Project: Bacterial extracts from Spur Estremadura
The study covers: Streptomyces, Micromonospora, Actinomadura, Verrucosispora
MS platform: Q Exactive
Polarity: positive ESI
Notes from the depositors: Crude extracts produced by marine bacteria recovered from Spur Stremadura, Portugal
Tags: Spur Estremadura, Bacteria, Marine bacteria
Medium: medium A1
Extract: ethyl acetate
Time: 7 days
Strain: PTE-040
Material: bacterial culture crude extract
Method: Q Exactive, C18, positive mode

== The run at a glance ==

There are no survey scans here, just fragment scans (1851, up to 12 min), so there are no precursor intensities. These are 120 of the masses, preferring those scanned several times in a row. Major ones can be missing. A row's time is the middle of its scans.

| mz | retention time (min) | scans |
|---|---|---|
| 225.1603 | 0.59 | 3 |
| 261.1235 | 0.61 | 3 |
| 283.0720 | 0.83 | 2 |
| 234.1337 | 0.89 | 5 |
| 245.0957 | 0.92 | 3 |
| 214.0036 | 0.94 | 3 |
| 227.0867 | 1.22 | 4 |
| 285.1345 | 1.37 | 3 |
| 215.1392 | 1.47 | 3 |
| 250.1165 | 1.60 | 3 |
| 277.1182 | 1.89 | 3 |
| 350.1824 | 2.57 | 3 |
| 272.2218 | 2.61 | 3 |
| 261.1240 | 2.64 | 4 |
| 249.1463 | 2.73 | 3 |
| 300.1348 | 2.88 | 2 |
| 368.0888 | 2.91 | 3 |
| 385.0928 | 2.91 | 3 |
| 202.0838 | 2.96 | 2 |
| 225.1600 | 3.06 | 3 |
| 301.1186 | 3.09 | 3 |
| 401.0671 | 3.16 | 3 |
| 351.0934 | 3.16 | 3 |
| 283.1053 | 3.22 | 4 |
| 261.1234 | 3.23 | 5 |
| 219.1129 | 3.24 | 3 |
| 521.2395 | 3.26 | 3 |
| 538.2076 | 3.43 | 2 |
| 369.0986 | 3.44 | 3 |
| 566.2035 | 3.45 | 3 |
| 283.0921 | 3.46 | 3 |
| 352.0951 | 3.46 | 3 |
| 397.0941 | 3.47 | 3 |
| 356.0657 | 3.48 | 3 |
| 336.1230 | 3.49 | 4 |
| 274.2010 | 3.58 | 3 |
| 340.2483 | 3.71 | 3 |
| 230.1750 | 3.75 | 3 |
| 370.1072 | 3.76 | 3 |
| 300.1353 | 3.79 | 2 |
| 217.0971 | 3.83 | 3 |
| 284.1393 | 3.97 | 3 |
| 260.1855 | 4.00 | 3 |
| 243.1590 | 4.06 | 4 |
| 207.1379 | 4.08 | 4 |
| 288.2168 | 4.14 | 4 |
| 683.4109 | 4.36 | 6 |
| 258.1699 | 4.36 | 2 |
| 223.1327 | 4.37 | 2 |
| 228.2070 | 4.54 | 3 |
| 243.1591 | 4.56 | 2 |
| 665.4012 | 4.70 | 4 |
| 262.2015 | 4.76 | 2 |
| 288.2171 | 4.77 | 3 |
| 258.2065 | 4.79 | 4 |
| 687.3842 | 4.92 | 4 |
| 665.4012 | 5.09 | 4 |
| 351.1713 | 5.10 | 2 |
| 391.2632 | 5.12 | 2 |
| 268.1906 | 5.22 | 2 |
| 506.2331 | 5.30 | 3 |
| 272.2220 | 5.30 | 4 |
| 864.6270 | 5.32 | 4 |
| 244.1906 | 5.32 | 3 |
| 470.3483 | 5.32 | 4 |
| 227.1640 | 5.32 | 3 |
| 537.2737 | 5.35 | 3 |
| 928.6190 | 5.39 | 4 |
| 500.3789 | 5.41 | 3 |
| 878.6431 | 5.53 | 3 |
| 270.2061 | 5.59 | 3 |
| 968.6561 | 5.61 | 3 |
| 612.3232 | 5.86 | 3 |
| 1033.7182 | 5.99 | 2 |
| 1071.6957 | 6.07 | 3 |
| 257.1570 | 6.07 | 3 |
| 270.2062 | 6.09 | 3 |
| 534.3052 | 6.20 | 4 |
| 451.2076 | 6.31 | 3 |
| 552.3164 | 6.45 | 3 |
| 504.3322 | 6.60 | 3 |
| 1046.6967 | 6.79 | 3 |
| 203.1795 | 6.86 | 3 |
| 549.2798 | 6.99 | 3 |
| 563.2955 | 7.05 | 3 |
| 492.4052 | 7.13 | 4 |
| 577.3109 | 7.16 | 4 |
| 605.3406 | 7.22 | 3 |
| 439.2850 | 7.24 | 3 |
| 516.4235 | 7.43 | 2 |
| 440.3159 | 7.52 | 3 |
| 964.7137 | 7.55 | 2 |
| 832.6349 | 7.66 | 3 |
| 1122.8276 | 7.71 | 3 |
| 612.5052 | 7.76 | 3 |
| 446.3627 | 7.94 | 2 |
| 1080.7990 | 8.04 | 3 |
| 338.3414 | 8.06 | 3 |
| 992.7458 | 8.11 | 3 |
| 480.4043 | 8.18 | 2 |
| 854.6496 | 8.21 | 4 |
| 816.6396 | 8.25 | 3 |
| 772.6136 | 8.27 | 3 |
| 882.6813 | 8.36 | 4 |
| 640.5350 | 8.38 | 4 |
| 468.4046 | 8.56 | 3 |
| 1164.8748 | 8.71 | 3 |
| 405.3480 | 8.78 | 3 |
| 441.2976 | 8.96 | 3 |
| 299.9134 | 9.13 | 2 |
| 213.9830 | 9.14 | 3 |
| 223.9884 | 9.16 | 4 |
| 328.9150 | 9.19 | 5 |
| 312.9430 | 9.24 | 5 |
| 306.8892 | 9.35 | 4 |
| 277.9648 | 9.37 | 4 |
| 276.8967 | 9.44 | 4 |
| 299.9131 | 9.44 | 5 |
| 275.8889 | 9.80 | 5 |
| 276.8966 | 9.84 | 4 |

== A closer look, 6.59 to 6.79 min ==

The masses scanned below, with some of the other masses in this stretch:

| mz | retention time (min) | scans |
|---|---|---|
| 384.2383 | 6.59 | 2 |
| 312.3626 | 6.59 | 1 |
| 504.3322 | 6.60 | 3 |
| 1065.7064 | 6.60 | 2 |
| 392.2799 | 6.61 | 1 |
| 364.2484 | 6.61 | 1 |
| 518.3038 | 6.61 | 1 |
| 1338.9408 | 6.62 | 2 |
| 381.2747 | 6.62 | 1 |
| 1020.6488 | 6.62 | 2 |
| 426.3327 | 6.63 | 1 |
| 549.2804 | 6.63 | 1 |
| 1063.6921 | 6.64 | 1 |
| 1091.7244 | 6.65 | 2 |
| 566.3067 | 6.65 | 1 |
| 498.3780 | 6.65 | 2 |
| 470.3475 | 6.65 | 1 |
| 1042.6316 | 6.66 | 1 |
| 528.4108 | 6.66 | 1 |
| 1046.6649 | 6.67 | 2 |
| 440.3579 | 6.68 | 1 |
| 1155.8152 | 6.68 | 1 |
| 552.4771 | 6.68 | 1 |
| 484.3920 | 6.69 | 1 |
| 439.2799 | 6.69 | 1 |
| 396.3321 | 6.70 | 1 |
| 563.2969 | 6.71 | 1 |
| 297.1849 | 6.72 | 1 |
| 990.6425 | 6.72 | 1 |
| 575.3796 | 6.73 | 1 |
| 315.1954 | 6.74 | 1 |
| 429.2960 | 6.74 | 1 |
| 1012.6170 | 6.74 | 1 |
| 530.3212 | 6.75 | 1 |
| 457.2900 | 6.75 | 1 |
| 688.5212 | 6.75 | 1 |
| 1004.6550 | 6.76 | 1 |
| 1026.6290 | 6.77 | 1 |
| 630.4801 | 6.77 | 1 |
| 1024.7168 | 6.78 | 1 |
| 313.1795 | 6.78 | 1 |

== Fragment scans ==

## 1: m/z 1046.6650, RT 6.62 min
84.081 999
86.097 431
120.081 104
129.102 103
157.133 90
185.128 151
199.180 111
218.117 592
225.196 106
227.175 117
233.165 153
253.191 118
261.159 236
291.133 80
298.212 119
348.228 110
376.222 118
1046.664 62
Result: Low-mass fragments fit 157.133 C8H17N2O+, 129.102 C6H13N2O+, 120.081 C8H10N+, 86.097 C5H12N+, 84.081 C5H10N+. Often a marker: 86.097 (leucine or isoleucine immonium), 84.081 (lysine or pipecolate immonium); isomers are possible. No confident formula. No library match.

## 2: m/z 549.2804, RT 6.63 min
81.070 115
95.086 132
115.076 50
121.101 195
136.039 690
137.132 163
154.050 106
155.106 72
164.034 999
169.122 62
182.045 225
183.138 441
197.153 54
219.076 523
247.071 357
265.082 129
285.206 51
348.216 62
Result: Fragment formulas: 219.076 C11H11N2O3+, 183.138 C11H19O2+, 164.034 C8H6NO3+, 136.039 C7H6NO2+. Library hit: Antimycin A; C28H40N2O9; [M+H]+; CCCCCCC1C(=O)OC(C)C(NC(=O)c2cccc(NC=O)c2O)C(=O)OC(C)C1OC(=O)CC(C)C.

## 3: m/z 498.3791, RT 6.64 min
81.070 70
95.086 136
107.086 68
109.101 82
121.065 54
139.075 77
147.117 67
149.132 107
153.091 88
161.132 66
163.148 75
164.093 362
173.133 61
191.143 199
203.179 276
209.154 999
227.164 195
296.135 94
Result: Assigned product ions: 209.154 C13H21O2+, 203.179 C15H23+, 191.143 C13H19O+. C28H52NO6+; most likely C28H48O6 as [M+NH4]+. No structure assigned. Confidence 0.89.

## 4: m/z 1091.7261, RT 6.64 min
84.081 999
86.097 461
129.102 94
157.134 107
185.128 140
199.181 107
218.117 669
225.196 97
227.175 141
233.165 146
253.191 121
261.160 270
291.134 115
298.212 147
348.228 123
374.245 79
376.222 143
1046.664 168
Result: Low-mass fragments fit 157.134 C8H17N2O+, 129.102 C6H13N2O+, 86.097 C5H12N+, 84.081 C5H10N+. Often a marker: 86.097 (leucine or isoleucine immonium), 84.081 (lysine or pipecolate immonium); isomers are possible. No confident formula. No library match.

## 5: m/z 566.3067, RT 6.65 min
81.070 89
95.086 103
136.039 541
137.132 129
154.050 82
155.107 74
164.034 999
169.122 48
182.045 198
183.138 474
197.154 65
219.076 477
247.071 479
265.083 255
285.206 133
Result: Comes out with scan 2, and the two masses fit one molecule, C28H40N2O9, as [M+H]+ there and [M+NH4]+ here. Peaks explained: 247.071 C12H11N2O4+, 219.076 C11H11N2O3+, 164.034 C8H6NO3+, 136.039 C7H6NO2+. Likely Antimycin A, CCCCCCC1C(=O)OC(C)C(NC(=O)c2cccc(NC=O)c2O)C(=O)OC(C)C1OC(=O)CC(C)C (C28H40N2O9, [M+NH4]+). Confidence 0.77.
Possible structures for C28H40N2O9 [M+NH4]+ (probability):
Antimycin A, CCCCCCC1C(=O)OC(C)C(NC(=O)c2cccc(NC=O)c2O)C(=O)OC(C)C1OC(=O)CC(C)C: 0.77
Antimycin A1a, CCCCCCC1C(=O)OC(C)C(NC(=O)c2cccc(NC=O)c2O)C(=O)OC(C)C1OC(=O)C(C)CC: 0.07
other: 0.16

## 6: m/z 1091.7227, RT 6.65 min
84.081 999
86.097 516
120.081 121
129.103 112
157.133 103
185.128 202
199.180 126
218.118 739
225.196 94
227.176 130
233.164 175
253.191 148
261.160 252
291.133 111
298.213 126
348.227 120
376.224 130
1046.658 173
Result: Low-mass fragments fit 157.133 C8H17N2O+, 129.103 C6H13N2O+, 120.081 C8H10N+, 86.097 C5H12N+, 84.081 C5H10N+. Often a marker: 86.097 (leucine or isoleucine immonium), 84.081 (lysine or pipecolate immonium); isomers are possible. No confident formula. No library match.

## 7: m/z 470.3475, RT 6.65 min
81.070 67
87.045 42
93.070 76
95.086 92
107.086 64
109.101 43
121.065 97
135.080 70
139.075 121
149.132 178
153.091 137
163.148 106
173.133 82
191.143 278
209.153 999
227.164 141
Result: Assigned product ions: 227.164 C13H23O3+, 209.153 C13H21O2+, 191.143 C13H19O+, 149.132 C11H17+. The ion is C26H48NO6+. Confidence 0.95.

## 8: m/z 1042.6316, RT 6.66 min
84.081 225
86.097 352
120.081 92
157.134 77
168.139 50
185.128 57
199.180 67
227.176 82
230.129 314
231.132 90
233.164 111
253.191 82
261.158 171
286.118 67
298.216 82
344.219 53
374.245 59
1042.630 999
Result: Low-mass fragments fit 157.134 C8H17N2O+, 120.081 C8H10N+, 86.097 C5H12N+, 84.081 C5H10N+. Often a marker: 120.081 (phenylalanine immonium), 86.097 (leucine or isoleucine immonium), 84.081 (lysine or pipecolate immonium); isomers are possible. No confident formula. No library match.

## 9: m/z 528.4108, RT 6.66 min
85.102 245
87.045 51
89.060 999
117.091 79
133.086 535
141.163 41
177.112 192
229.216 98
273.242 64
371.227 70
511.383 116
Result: Precursor loses NH3 to 511.383. [M+NH4]+ of C26H54O9; a weak lead is CCCCCCCCCCOCCOCCOCCOCCOCCOCCOCCOCCO or something close to it. Confidence 0.70.

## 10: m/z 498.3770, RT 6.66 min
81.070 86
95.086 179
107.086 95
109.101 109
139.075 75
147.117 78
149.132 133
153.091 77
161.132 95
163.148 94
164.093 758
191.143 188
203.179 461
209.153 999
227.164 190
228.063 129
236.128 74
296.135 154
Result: C28H52NO6+; most likely C28H48O6 as [M+NH4]+. No structure assigned. Confidence 0.88.

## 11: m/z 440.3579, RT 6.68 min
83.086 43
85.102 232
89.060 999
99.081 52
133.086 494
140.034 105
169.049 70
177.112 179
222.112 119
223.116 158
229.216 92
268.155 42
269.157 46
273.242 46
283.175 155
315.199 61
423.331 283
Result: Peaks explained: 133.086 C6H13O3+, 89.060 C4H9O2+. C22H50NO7+; most likely C22H46O7 as [M+NH4]+. No structure assigned. Confidence 0.96.
Possible structures for C22H46O7 [M+NH4]+ (probability):
CCCCCCCCCCOCCOCCOCCOCCOCCOCCO: 0.45
CC(C)CCCCCCCOCCOCCOCCOCCOCCOCCO: 0.06
other: 0.49

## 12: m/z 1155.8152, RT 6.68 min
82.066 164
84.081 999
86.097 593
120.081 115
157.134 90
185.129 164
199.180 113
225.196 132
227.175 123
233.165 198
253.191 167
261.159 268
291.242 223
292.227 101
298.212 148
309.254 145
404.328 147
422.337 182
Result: Low-mass fragments fit 120.081 C8H10N+, 86.097 C5H12N+, 84.081 C5H10N+, 82.066 C5H8N+. Often a marker: 86.097 (leucine or isoleucine immonium), 84.081 (lysine or pipecolate immonium); isomers are possible. No confident formula. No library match.

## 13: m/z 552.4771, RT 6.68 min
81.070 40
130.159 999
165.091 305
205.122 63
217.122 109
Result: Best ion formula, uncertain: C37H62NO2+. Confidence 0.59.

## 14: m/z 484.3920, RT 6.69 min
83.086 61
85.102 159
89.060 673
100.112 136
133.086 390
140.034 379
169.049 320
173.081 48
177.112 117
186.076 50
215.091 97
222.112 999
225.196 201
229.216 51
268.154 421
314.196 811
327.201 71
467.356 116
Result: Low-mass fragments fit 140.034 C6H6NO3+, 133.086 C6H13O3+, 100.112 C6H14N+, 89.060 C4H9O2+, 85.102 C6H13+. Often a marker: 133.086 (polyethylene glycol unit), 89.060 (polyethylene glycol unit); isomers are possible. No confident formula. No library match.

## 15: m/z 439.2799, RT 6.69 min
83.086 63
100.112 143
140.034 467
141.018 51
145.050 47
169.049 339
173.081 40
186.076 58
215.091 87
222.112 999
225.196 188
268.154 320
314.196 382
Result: Best ion formula, uncertain: C23H39N2O6+. Possibly formed in the source. Confidence 0.82.

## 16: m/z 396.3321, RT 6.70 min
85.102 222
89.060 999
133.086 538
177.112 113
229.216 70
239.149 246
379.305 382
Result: Precursor loses NH3 to 379.305. Assigned ions: 379.305 C20H43O6+, 133.086 C6H13O3+, 89.060 C4H9O2+. [M+NH4]+ of C20H42O6; a weak lead is 2-[2-[2-[2-(2-decoxyethoxy)ethoxy]ethoxy]ethoxy]ethanol, CCCCCCCCCCOCCOCCOCCOCCOCCO or something close to it. Confidence 0.51. Class: Organooxygen compounds.

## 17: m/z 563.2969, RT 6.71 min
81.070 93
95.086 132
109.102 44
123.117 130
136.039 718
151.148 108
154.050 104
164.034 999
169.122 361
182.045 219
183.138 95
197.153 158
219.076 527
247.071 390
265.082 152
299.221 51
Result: [M+H]+ of C29H42N2O9; a weak lead is CCC(C)CCCC1C(=O)OC(C)C(NC(=O)c2cccc(NC=O)c2O)C(=O)OC(C)C1OC(=O)CC(C)C or something close to it. Confidence 0.52. Class: Benzene and substituted derivatives.

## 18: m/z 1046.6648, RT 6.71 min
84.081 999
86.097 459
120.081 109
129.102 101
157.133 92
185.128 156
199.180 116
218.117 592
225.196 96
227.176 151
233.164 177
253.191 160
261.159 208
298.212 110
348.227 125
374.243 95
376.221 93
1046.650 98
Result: Low-mass fragments fit 157.133 C8H17N2O+, 129.102 C6H13N2O+, 120.081 C8H10N+, 86.097 C5H12N+, 84.081 C5H10N+. Often a marker: 86.097 (leucine or isoleucine immonium), 84.081 (lysine or pipecolate immonium); isomers are possible. No confident formula. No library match.

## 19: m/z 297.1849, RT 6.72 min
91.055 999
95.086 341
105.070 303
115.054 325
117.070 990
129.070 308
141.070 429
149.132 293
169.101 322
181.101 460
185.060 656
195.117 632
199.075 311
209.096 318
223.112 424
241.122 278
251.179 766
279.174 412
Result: The ion is C20H25O2+. Confidence 1.00.

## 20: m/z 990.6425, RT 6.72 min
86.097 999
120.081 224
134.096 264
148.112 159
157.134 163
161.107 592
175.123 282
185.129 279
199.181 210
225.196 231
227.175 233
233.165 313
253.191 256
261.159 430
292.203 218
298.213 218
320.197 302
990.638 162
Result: Low-mass fragments fit 161.107 C10H13N2+, 157.134 C8H17N2O+, 134.096 C9H12N+, 120.081 C8H10N+, 86.097 C5H12N+. Often a marker: 120.081 (phenylalanine immonium), 86.097 (leucine or isoleucine immonium); isomers are possible. No confident formula. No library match.

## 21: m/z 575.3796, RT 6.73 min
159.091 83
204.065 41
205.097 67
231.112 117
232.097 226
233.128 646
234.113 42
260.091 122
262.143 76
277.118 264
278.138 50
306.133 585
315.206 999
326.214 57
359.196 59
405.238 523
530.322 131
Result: Precursor loses C2H7N to 530.322. Low-mass fragments fit 159.091 C10H11N2+. Tentative formulas, best first: C31H51N4O6+, score 0.39. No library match.

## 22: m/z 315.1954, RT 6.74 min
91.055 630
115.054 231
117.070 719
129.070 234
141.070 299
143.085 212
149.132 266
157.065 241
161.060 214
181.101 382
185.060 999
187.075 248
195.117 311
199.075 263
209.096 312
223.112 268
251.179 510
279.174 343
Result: The ion is C20H27O3+. Confidence 0.99.

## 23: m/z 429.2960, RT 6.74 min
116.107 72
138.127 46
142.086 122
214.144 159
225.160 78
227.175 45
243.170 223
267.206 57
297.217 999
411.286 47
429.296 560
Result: C22H41N2O6+; most likely C22H40N2O6 as [M+H]+. No structure assigned. Confidence 0.75.

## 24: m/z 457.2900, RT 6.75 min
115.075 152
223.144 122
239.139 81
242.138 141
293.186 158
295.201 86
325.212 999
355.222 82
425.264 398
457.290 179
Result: Precursor loses CH4O to 425.264. Assigned ions: 425.264 C22H37N2O6+, 325.212 C17H29N2O4+. Best ion formula, uncertain: C23H41N2O7+. Confidence 0.68.

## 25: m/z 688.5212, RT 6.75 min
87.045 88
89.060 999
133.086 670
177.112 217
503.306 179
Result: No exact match. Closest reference: Polidocanol, CCCCCCCCCCCCOCCOCCOCCOCCOCCOCCOCCOCCOCCO ([M+NH4]+ 600.4681), shifted by +88.0524 (+C4H8O2). Ion C34H74NO12+, neutral C34H70O12. The scaffold is a hypothesis.

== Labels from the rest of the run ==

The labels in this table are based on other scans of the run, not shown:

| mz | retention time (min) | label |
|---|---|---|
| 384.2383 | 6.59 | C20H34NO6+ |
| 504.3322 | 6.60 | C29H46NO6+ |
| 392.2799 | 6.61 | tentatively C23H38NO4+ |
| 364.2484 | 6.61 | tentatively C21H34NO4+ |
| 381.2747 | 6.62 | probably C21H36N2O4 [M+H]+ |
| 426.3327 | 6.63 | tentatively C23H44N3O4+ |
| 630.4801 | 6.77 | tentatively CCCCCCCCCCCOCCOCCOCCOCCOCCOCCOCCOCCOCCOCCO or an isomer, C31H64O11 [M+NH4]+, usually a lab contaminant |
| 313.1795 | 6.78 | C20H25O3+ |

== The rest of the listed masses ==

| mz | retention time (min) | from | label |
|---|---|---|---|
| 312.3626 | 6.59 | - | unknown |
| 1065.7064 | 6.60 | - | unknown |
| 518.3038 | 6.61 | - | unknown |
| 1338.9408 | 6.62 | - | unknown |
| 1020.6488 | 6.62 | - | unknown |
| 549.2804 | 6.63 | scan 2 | putatively Antimycin A, C28H40N2O9 [M+H]+ |
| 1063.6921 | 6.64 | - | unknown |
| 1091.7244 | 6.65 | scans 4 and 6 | unknown |
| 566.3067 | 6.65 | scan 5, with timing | probably [M+NH4]+ of the molecule that gives 549.2804 (putatively Antimycin A) |
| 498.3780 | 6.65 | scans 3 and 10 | probably C28H48O6 [M+NH4]+ |
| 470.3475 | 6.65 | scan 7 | C26H48NO6+ |
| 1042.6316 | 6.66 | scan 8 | unknown |
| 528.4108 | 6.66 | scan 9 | tentatively CCCCCCCCCCOCCOCCOCCOCCOCCOCCOCCOCCO or an isomer, C26H54O9 [M+NH4]+, usually a lab contaminant |
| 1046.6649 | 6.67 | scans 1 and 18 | unknown |
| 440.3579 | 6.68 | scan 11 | probably C22H46O7 [M+NH4]+ |
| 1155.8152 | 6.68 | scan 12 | unknown |
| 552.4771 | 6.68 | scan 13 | tentatively C37H62NO2+ |
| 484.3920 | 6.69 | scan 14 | unknown |
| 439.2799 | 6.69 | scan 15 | tentatively C23H39N2O6+ |
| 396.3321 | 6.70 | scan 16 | tentatively 2-[2-[2-[2-(2-decoxyethoxy)ethoxy]ethoxy]ethoxy]ethanol or an isomer, C20H42O6 [M+NH4]+, usually a lab contaminant |
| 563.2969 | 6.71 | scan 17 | tentatively CCC(C)CCCC1C(=O)OC(C)C(NC(=O)c2cccc(NC=O)c2O)C(=O)OC(C)C1OC(=O)CC(C)C or an isomer, C29H42N2O9 [M+H]+ |
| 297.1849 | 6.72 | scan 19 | C20H25O2+ |
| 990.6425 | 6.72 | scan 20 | unknown |
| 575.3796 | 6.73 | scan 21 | unknown |
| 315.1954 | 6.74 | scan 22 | C20H27O3+ |
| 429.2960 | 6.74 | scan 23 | probably C22H40N2O6 [M+H]+ |
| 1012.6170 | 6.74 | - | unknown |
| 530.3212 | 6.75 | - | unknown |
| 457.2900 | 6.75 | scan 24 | tentatively C23H41N2O7+ |
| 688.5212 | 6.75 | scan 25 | probably C34H70O12 [M+NH4]+ |
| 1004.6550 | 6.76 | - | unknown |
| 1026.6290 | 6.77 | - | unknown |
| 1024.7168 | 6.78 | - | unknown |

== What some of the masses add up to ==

- At 6.63 min, 2 masses probably come from one molecule, putatively Antimycin A (C28H40N2O9): 549.2804 [M+H]+ and 566.3067 [M+NH4]+.